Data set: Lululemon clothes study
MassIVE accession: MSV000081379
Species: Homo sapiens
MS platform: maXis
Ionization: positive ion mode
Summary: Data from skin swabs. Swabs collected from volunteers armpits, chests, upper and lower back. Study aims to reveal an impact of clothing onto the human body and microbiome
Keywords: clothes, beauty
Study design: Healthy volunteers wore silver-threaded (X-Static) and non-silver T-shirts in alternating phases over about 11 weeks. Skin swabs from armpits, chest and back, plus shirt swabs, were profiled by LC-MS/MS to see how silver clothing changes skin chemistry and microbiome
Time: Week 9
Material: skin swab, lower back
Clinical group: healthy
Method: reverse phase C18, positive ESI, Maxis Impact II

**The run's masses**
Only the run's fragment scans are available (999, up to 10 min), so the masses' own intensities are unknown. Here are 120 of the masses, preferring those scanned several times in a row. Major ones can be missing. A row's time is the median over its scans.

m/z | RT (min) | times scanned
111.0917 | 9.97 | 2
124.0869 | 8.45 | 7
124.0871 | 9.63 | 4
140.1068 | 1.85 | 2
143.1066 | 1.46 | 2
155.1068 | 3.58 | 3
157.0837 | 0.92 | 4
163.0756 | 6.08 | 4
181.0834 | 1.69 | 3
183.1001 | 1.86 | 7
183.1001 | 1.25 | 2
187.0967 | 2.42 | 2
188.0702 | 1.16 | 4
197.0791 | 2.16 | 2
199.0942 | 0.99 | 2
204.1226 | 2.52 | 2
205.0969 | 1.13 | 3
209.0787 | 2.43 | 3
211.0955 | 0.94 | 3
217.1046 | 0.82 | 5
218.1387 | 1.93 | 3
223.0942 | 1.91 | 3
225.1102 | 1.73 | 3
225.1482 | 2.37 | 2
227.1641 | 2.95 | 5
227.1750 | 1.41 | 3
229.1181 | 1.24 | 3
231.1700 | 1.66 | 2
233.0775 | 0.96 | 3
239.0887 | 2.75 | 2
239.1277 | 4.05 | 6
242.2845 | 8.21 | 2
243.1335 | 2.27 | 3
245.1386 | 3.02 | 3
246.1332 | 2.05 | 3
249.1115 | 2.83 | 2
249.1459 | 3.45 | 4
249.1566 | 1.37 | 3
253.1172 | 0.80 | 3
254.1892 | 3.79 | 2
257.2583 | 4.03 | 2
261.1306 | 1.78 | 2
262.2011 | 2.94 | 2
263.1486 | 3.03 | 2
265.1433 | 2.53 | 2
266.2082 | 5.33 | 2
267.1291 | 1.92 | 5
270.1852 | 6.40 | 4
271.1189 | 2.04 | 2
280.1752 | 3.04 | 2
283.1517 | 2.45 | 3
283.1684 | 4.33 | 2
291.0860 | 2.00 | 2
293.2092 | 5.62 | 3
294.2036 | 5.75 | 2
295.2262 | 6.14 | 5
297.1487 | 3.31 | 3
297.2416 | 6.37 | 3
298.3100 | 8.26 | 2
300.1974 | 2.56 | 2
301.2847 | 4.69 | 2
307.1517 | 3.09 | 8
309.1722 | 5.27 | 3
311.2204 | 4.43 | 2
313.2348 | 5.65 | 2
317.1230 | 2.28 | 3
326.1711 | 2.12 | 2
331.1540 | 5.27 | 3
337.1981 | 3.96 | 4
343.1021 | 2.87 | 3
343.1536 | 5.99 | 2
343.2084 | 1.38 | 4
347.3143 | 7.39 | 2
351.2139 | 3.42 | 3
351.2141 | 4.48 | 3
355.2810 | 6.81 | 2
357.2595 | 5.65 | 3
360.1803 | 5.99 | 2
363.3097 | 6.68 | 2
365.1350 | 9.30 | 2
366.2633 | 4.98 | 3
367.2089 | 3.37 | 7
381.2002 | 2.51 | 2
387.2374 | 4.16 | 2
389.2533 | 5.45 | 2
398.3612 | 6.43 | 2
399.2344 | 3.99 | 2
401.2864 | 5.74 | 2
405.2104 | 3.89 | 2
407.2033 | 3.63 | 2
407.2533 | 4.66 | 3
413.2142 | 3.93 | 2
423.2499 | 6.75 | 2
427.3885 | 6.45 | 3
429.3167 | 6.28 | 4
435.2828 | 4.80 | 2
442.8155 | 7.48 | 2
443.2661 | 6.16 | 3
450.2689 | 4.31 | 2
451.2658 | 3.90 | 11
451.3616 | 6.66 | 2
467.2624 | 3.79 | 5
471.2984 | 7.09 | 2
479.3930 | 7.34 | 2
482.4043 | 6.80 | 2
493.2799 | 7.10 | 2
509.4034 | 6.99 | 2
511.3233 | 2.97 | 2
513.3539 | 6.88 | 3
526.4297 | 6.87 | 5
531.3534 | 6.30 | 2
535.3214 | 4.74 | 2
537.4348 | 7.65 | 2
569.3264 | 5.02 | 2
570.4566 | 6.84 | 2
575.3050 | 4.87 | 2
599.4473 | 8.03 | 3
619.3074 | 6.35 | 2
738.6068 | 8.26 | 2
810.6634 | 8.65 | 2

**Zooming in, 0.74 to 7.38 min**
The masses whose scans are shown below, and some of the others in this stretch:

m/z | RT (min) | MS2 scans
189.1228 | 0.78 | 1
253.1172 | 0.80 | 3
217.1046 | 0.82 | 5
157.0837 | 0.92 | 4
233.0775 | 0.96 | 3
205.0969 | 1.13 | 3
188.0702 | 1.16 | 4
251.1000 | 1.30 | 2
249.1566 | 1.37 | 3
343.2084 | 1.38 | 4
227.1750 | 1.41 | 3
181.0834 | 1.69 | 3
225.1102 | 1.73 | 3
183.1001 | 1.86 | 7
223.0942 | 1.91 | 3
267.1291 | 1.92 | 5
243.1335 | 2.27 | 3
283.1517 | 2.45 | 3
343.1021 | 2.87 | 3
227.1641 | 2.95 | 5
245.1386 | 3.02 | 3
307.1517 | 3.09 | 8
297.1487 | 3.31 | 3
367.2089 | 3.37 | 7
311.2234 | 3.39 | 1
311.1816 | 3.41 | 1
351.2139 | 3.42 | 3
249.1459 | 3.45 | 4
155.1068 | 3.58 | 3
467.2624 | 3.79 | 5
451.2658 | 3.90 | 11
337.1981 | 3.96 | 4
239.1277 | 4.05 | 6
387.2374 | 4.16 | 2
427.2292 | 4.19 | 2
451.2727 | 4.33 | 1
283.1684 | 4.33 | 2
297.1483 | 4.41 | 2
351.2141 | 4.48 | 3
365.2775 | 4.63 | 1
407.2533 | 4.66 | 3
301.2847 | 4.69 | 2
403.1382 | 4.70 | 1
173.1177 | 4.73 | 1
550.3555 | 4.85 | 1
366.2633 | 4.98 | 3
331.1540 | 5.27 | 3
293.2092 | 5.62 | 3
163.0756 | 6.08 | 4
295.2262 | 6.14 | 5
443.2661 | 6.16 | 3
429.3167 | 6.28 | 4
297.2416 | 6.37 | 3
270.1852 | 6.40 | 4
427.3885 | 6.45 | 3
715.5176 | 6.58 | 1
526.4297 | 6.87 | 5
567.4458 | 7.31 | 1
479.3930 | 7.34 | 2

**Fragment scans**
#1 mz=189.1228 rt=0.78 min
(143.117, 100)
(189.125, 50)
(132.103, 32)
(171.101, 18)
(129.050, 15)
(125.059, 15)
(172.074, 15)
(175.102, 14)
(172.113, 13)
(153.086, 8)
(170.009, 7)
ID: C8H17N2O3+; most likely C8H16N2O3 as [M+H]+. No structure assigned.
Fragment ions: m/z 189.125 C8H17N2O3+ precursor | m/z 143.117 C7H15N2O+ (CH2O2 lost) | m/z 132.103 C6H14NO2+ (C2H3NO lost) | m/z 125.059 C7H9O2+

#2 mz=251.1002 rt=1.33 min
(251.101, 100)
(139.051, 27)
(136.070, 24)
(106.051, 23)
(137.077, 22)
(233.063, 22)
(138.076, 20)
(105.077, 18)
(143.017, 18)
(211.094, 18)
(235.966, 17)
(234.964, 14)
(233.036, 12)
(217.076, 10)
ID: C10H16N2NaO4+; most likely C10H16N2O4 as [M+Na]+. No structure assigned. Another ion of the same compound would help confirm this.
Fragment ions: m/z 251.101 C10H16N2NaO4+ precursor | m/z 211.094 C9H16NaO4+ (CN2 lost) | m/z 138.076 C4H12NO4+ | m/z 106.051 C3H8NO3+

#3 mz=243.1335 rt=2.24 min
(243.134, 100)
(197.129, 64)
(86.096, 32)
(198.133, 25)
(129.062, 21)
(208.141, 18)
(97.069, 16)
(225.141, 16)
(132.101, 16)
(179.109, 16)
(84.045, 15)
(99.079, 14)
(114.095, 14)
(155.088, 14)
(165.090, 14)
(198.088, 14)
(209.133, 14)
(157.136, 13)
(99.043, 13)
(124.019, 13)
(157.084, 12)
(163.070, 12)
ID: Ion formula probably C11H19N2O4+.

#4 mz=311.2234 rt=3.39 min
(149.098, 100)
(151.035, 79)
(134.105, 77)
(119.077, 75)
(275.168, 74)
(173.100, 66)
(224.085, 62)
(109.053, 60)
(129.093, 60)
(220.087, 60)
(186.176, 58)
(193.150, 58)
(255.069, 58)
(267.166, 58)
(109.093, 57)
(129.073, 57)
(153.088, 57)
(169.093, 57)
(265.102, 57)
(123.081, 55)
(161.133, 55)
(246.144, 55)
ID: Ion formula probably C18H31O4+. This scan alone may not settle the call. Some main peaks are unassigned, so the spectrum may be mixed.

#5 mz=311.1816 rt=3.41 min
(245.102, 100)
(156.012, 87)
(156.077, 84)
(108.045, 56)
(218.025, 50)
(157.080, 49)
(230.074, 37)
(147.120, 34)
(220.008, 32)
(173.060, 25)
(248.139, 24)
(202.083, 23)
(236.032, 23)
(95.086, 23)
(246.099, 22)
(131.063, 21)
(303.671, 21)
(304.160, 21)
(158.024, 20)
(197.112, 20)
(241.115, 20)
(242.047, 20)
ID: Small ions: 95.086 C7H11+. Formula: undetermined. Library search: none.

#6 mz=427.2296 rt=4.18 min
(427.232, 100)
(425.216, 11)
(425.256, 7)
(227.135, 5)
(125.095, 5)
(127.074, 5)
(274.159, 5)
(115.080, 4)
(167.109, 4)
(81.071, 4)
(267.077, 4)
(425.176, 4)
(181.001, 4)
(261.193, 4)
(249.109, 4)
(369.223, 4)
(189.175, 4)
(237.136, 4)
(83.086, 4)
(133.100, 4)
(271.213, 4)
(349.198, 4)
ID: Composition C20H36NaO8+; not identified further. Another ion of the same compound would help confirm this.

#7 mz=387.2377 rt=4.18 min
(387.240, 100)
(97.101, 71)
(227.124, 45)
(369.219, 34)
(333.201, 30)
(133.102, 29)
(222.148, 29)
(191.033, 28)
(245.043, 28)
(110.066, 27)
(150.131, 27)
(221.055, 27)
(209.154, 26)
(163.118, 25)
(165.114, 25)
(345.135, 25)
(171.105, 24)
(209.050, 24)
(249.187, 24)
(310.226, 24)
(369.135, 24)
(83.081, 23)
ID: Ion formula probably C20H35O7+. Another ion of the same compound would help confirm this. Some main peaks are unassigned, so the spectrum may be mixed.

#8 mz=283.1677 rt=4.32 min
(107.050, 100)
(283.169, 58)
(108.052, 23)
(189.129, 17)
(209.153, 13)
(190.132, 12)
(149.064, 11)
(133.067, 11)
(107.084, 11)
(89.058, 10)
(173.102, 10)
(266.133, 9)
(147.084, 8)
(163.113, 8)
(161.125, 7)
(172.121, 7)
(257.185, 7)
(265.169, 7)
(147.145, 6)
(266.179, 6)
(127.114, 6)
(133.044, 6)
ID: Ion formula probably C19H23O2+.
Fragment ions: m/z 283.169 C19H23O2+ precursor | m/z 189.129 C13H17O+ (C6H6O lost) | m/z 163.113 C11H15O+ | m/z 133.067 C9H9O+ | m/z 107.084 C8H11+ | m/z 107.050 C7H7O+

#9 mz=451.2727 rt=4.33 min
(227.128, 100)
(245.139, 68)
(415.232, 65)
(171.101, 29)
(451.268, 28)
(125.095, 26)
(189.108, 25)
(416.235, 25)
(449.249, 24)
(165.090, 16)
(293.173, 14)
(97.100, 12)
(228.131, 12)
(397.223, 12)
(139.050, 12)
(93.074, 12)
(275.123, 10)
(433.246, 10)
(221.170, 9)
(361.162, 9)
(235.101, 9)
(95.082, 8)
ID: Ion formula probably C21H40NO9+.

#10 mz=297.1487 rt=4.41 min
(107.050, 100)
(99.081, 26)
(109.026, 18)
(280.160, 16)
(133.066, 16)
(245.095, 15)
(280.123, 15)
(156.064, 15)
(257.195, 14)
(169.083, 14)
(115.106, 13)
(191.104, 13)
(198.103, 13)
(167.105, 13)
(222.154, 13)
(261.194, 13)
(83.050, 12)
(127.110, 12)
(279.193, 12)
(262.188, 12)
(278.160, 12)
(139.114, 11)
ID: Composition C19H21O3+; not identified further. This scan alone may not settle the call.

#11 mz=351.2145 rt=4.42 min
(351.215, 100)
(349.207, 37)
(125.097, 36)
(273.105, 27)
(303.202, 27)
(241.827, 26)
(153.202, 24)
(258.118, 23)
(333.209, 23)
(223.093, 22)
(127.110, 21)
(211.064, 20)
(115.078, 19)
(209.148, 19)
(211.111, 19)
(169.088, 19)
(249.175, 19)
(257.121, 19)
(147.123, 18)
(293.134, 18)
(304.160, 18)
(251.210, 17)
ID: Ion formula probably C20H31O5+. This scan alone may not settle the call. Some main peaks are unassigned, so the spectrum may be mixed.

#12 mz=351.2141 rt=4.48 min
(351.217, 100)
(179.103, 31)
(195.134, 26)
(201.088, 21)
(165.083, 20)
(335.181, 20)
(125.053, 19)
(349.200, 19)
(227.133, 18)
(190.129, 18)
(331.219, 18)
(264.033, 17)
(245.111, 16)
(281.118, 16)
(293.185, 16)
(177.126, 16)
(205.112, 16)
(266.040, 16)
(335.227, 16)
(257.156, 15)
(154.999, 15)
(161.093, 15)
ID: Ion formula probably C20H31O5+. This scan alone may not settle the call. Some main peaks are unassigned, so the spectrum may be mixed.

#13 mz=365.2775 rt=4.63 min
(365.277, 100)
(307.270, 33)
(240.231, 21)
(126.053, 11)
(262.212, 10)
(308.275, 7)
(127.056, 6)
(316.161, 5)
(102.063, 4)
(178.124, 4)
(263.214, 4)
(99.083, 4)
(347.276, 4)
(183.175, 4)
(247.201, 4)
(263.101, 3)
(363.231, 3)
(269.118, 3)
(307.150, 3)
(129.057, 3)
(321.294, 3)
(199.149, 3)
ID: [M+Na]+ of C19H38N2O3: Lauramidopropyl betaine, CCCCCCCCCCCC(=O)NCCC[N+](C)(C)CC(=O)[O-], or an isomer much like it.
Fragment ions: m/z 365.277 C19H38N2NaO3+ precursor | m/z 307.270 C17H36N2NaO+ (C2H2O2 lost) | m/z 262.212 C15H29NNaO+ | m/z 240.231 C15H30NO+ | m/z 199.149 C15H19+ | m/z 183.175 C12H23O+ | m/z 178.124 C11H16NO+ | m/z 127.056 C10H7+

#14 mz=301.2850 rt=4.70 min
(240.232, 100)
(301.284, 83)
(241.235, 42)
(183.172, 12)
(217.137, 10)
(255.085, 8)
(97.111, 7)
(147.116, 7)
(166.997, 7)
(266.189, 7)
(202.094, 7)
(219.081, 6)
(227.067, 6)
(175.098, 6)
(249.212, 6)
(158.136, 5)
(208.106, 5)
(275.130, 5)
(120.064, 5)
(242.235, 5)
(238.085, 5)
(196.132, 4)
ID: C17H37N2O2+; most likely C17H36N2O2 as [M+H]+. No structure assigned. This scan alone may not settle the call.
Fragment ions: m/z 301.284 C17H37N2O2+ precursor | m/z 240.232 C15H30NO+ (C2H7NO lost) | m/z 147.116 C11H15+
Ranked candidates for C17H36N2O2 [M+H]+: lauramidopropyl dimethylamine oxide, CCCCCCCCCCCC(=O)NCCC[N+](C)(C)[O-]: 45% | other: 55%

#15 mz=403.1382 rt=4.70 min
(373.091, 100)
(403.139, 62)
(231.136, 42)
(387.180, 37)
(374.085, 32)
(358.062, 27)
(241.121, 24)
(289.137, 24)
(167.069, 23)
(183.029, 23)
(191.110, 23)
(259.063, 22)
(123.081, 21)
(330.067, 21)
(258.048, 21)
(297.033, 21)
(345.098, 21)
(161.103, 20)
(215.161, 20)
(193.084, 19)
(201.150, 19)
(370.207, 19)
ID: C21H23O8+; most likely C21H22O8 as [M+H]+. No structure assigned. Some main peaks are unassigned, so the spectrum may be mixed.

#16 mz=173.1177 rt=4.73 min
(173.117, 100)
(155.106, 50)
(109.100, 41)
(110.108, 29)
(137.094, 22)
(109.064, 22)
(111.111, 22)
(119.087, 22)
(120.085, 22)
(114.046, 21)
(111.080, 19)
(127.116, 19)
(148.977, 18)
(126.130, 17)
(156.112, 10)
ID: C9H17O3+; most likely C9H16O3 as [M+H]+. No structure assigned.
Fragment ions: m/z 173.117 C9H17O3+ precursor | m/z 155.106 C9H15O2+ (H2O lost) | m/z 137.094 C9H13O+ (2 H2O lost) | m/z 119.087 C9H11+ (3 H2O lost) | m/z 111.080 C7H11O+ (C2H6O2 lost) | m/z 109.100 C8H13+ (CH2O2 + H2O lost) | m/z 109.064 C7H9O+
Ranked candidates for C9H16O3 [M+H]+: 2-(3-hydroxy-2-methylpropyl)oxolane-2-carbaldehyde, CC(CO)CC1(C=O)CCCO1: 7% | 3a-ethyl-2,3,4,5,6,7a-hexahydrofuro[2,3-b]pyran-2-ol, CCC12CCCOC1OC(O)C2: 5% | CC(O)C1OC2(C)CCCC1O2: 3% | other: 85%

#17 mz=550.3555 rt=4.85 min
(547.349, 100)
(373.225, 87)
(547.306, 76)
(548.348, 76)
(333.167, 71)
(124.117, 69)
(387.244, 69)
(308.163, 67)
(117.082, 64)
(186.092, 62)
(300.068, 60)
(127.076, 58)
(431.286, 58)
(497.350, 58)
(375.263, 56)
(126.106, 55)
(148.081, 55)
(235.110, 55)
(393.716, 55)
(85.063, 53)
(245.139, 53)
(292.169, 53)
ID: Ion formula probably C27H52NO10+. Another ion of the same compound would help confirm this.

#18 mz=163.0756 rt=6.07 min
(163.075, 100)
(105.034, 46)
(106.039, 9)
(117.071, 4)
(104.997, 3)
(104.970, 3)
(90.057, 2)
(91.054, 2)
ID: Composition C10H11O2+; not identified further. May be an in-source fragment.
Fragment ions: m/z 163.075 C10H11O2+ precursor | m/z 117.071 C9H9+ (CH2O2 lost) | m/z 105.034 C7H5O+ (C3H6O lost) | m/z 91.054 C7H7+ (C3H4O2 lost)

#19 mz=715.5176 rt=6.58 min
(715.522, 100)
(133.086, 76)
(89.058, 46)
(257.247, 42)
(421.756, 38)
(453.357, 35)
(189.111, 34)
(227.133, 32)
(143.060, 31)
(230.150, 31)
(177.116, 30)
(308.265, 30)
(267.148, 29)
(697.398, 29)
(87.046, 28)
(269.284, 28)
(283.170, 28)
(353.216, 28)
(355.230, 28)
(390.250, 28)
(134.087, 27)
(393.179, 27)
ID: Ion formula probably C36H75O13+. This scan alone may not settle the call.

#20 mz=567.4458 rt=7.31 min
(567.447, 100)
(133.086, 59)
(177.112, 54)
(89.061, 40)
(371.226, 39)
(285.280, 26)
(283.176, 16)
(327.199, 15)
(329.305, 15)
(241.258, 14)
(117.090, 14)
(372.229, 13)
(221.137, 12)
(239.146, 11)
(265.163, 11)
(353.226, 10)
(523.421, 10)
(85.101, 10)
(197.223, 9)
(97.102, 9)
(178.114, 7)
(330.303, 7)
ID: C30H63O9+; most likely C30H62O9 as [M+H]+. No structure assigned.
Fragment ions: m/z 567.447 C30H63O9+ precursor | m/z 523.421 C28H59O8+ (C2H4O lost) | m/z 371.226 C16H35O9+ | m/z 329.305 C20H41O3+ | m/z 327.199 C14H31O8+ | m/z 285.280 C18H37O2+ | m/z 283.176 C12H27O7+ | m/z 265.163 C12H25O6+ | m/z 239.146 C17H19O+ | m/z 221.137 C10H21O5+ | m/z 177.112 C8H17O4+ | m/z 133.086 C6H13O3+ | m/z 117.090 C6H13O2+ | m/z 97.102 C7H13+ | m/z 89.061 C4H9O2+ | m/z 85.101 C6H13+
Ranked candidates for C30H62O9 [M+H]+: CCCCCCCCCCCCCCOCCOCCOCCOCCOCCOCCOCCOCCO: 49% | other: 51%

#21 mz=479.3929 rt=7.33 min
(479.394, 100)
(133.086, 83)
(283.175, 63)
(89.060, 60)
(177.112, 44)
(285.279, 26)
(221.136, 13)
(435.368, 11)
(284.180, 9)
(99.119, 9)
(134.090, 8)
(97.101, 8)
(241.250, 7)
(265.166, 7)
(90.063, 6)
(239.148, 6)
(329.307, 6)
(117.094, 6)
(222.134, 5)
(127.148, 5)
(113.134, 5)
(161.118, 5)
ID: C26H55O7+; most likely C26H54O7 as [M+H]+. No structure assigned.
Fragment ions: m/z 479.394 C26H55O7+ precursor | m/z 435.368 C24H51O6+ (C2H4O lost) | m/z 329.307 C20H41O3+ | m/z 285.279 C18H37O2+ | m/z 283.175 C12H27O7+ | m/z 265.166 C12H25O6+ | m/z 241.250 C16H33O+ | m/z 239.148 C10H23O6+ | m/z 161.118 C8H17O3+ | m/z 127.148 C9H19+ | m/z 113.134 C8H17+ | m/z 97.101 C7H13+
Ranked candidates for C26H54O7 [M+H]+: 3,6,9,12,15,18-Hexaoxadotriacontan-1-ol, CCCCCCCCCCCCCCOCCOCCOCCOCCOCCOCCO: 47% | other: 53%

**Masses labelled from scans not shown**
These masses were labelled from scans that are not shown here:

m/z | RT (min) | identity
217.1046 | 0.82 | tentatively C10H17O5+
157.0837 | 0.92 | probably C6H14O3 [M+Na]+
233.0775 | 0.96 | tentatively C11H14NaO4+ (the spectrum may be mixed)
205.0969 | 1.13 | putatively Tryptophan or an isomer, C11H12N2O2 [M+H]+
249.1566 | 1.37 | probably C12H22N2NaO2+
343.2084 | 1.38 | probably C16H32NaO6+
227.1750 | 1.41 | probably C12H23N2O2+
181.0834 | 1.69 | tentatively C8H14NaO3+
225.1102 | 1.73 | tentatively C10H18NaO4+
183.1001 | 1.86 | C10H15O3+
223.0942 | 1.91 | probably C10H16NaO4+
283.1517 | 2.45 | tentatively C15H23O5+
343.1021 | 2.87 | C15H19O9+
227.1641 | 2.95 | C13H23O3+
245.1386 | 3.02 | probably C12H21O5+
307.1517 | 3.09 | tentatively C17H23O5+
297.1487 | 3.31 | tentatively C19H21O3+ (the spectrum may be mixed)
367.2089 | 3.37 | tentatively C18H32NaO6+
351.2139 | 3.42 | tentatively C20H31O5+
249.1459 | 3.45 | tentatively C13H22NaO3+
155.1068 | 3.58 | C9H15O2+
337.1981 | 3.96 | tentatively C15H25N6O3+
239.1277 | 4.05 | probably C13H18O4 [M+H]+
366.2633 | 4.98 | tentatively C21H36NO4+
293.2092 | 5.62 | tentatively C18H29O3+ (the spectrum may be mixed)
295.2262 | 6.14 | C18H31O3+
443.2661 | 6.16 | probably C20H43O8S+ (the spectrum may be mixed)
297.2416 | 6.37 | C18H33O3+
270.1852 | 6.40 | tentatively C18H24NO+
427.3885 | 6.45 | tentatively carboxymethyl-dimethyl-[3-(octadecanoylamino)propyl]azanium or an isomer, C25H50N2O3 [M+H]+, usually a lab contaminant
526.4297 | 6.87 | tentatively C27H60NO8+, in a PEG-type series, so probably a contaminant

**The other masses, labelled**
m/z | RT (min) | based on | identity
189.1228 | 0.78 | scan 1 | probably C8H16N2O3 [M+H]+
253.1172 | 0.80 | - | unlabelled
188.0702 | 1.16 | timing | probably [M+H-NH3]+ of the molecule that gives 205.0969 (putatively Tryptophan or an isomer)
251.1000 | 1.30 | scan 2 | probably C10H16N2O4 [M+Na]+
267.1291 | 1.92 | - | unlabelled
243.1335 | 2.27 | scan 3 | tentatively C11H19N2O4+
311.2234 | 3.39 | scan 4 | tentatively C18H31O4+ (the spectrum may be mixed)
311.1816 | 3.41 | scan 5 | unlabelled
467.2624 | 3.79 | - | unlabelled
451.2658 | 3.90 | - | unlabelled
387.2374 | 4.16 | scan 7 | tentatively C20H35O7+ (the spectrum may be mixed)
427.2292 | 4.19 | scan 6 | probably C20H36NaO8+
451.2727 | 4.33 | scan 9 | perhaps an isotope peak of C21H40NO9+
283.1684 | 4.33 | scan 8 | tentatively C19H23O2+
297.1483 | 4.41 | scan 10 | probably C19H21O3+
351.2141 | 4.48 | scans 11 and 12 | tentatively C20H31O5+ (the spectrum may be mixed)
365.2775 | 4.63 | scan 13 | Lauramidopropyl betaine or an isomer, C19H38N2O3 [M+Na]+, usually a lab contaminant
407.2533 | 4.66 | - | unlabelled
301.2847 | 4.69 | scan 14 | probably C17H36N2O2 [M+H]+
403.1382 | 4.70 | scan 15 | probably C21H22O8 [M+H]+ (the spectrum may be mixed)
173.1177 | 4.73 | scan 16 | probably C9H16O3 [M+H]+
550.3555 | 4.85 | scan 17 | tentatively C27H52NO10+
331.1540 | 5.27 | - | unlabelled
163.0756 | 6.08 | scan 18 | C10H11O2+
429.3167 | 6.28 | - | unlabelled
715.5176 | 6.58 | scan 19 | tentatively C36H75O13+
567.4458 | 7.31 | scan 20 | probably C30H62O9 [M+H]+
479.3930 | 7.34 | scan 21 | probably C26H54O7 [M+H]+, in a PEG-type series, so probably a contaminant

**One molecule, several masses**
- At 1.13 min, 2 masses probably come from one molecule, putatively Tryptophan or an isomer (C11H12N2O2): 205.0969 [M+H]+ and 188.0702 [M+H-NH3]+.